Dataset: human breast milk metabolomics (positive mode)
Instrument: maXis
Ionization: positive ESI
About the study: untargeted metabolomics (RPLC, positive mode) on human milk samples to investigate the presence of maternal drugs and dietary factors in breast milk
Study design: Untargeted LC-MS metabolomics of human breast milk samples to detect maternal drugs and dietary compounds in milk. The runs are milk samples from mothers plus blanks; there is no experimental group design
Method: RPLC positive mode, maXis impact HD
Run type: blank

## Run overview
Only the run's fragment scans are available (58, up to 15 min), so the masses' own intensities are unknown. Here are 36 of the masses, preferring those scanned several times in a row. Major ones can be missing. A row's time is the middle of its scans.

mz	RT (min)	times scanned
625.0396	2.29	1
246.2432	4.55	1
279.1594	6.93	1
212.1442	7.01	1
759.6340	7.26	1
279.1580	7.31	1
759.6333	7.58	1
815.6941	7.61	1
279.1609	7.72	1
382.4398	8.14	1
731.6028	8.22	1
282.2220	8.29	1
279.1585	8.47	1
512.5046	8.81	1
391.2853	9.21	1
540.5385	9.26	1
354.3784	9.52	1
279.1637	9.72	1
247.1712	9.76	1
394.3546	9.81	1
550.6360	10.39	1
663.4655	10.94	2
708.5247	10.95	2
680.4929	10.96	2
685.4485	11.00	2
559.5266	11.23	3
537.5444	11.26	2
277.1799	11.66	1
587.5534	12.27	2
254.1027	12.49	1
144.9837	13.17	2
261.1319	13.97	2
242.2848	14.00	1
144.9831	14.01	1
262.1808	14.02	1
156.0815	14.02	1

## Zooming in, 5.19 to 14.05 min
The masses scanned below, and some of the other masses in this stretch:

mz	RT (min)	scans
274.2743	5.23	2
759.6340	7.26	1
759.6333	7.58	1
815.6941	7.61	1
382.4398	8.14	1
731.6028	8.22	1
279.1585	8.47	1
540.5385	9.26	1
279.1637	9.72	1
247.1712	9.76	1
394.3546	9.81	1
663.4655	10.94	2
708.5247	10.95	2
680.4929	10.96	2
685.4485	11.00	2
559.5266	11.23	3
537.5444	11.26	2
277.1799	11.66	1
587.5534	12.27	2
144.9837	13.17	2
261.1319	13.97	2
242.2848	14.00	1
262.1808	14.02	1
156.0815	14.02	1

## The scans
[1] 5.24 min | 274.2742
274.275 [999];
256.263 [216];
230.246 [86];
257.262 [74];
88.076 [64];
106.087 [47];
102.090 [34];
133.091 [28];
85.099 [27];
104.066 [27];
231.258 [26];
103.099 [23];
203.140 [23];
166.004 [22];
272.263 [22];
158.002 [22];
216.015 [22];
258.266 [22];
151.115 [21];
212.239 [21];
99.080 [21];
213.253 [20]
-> Ion formula probably C16H36NO2+. Confidence 0.88.
Fragment ions:
  m/z 88.076 C4H10NO+
  m/z 99.080 C6H11O+
  m/z 106.087 C4H12NO2+
  m/z 212.239 C14H30N+ loss of C2H6O2
  m/z 230.246 C14H32NO+ loss of C2H4O
  m/z 256.263 C16H34NO+ loss of H2O
  m/z 274.275 C16H36NO2+ (precursor)
Candidates, with the chance of each:
  Palmitic acid, CCCCCCCCCCCCCCCC(=O)O as [M+NH4]+ 0.25
  Lauryldiethanolamine, CCCCCCCCCCCCN(CCO)CCO as [M+H]+ 0.15
  none of these 0.60

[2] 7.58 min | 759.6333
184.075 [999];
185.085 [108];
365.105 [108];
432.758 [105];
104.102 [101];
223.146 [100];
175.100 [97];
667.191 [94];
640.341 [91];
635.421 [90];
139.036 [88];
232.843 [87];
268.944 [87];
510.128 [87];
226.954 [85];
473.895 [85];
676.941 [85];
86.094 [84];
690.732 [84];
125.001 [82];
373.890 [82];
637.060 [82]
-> A weak lead: SM 38:1;O2, C43H87N2O6P, [M+H]+. Confidence 0.58.
Fragment ions:
  m/z 125.001 C2H6O4P+

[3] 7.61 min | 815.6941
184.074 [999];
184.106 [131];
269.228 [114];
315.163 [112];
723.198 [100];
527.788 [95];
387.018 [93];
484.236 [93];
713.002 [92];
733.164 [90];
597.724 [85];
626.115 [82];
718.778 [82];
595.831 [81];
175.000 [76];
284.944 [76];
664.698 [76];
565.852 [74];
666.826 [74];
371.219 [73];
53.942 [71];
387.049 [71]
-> A weak lead: SM 42:1;O2, C47H95N2O6P, [M+H]+. Confidence 0.58.
Fragment ions:
  m/z 184.074 C5H15NO4P+
  m/z 269.228 C20H29+
  m/z 664.698 C44H90NO2+

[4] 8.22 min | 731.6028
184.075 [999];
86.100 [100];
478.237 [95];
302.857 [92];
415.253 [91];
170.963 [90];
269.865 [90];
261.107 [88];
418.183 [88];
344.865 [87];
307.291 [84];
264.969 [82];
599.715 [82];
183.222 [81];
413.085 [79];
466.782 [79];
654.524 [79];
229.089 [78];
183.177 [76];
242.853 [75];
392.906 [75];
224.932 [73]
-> Ion formula probably C41H84N2O6P+. Confidence 0.73.
Fragment ions:
  m/z 654.524 C38H73NO5P+

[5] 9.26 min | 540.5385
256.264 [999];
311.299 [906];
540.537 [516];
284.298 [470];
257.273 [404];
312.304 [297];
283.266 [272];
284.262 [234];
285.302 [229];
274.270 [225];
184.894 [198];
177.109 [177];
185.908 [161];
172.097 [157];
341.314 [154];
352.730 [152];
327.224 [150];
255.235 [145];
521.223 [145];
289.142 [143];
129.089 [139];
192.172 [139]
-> Ion formula probably C34H70NO3+. A better scan would help confirm this. Some main peaks are unassigned, so the spectrum may be mixed.

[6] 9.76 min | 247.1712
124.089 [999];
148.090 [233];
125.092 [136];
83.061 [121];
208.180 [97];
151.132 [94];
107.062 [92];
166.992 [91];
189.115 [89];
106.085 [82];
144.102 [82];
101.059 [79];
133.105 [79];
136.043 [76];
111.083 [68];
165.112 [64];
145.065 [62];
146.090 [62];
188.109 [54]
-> Ion formula probably C16H23O2+. Confidence 0.73.
Fragment ions:
  m/z 101.059 C5H9O2+
  m/z 145.065 C10H9O+

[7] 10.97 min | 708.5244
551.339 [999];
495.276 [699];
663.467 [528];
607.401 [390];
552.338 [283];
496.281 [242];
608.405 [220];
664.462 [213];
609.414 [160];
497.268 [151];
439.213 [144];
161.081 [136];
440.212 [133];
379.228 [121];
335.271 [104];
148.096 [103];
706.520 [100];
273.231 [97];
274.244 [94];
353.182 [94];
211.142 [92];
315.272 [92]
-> Precursor loses C2H7N to 663.467. Fragments with one fitting formula: 148.096 C6H14NO3+.

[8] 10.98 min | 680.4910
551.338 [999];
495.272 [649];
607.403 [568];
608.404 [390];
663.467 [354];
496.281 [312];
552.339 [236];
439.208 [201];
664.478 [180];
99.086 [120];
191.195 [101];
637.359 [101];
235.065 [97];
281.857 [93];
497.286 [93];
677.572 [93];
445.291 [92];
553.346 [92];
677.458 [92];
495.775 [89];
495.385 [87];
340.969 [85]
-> Precursor loses NH3 to 663.467. Formula candidates: C42H66NO6+ 0.34.

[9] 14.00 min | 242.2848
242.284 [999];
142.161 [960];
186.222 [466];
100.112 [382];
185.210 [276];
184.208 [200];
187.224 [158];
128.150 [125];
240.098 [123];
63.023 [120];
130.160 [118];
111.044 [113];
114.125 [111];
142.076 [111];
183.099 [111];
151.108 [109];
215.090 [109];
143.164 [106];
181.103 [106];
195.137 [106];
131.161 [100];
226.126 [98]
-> The ion is C16H36N+.

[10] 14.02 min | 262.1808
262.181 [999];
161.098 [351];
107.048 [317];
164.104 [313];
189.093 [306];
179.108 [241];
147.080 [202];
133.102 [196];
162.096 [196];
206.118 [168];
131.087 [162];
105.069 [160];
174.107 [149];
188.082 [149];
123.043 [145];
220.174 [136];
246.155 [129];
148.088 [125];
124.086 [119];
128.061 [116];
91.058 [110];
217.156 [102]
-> Likely formula C16H23NO2 ([M+H]+, ion C16H24NO2+).

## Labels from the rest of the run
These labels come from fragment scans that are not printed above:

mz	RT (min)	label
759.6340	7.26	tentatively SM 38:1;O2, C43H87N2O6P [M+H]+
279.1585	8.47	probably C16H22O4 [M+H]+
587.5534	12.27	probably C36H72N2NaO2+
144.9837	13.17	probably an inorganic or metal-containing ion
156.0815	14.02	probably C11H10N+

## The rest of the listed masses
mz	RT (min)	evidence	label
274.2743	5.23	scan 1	tentatively C16H36NO2+
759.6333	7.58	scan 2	tentatively SM 38:1;O2, C43H87N2O6P [M+H]+
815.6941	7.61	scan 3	tentatively SM 42:1;O2, C47H95N2O6P [M+H]+
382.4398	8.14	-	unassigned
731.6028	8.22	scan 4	tentatively C41H84N2O6P+
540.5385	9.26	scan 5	tentatively C34H70NO3+ (the spectrum may be mixed)
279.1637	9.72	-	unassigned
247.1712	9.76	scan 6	tentatively C16H23O2+
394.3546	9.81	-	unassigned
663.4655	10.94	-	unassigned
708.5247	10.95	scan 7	unassigned
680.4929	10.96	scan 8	unassigned
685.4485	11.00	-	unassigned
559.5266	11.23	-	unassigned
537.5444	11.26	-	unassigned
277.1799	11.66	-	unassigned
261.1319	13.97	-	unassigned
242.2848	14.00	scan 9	probably C16H36N+
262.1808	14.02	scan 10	probably C16H23NO2 [M+H]+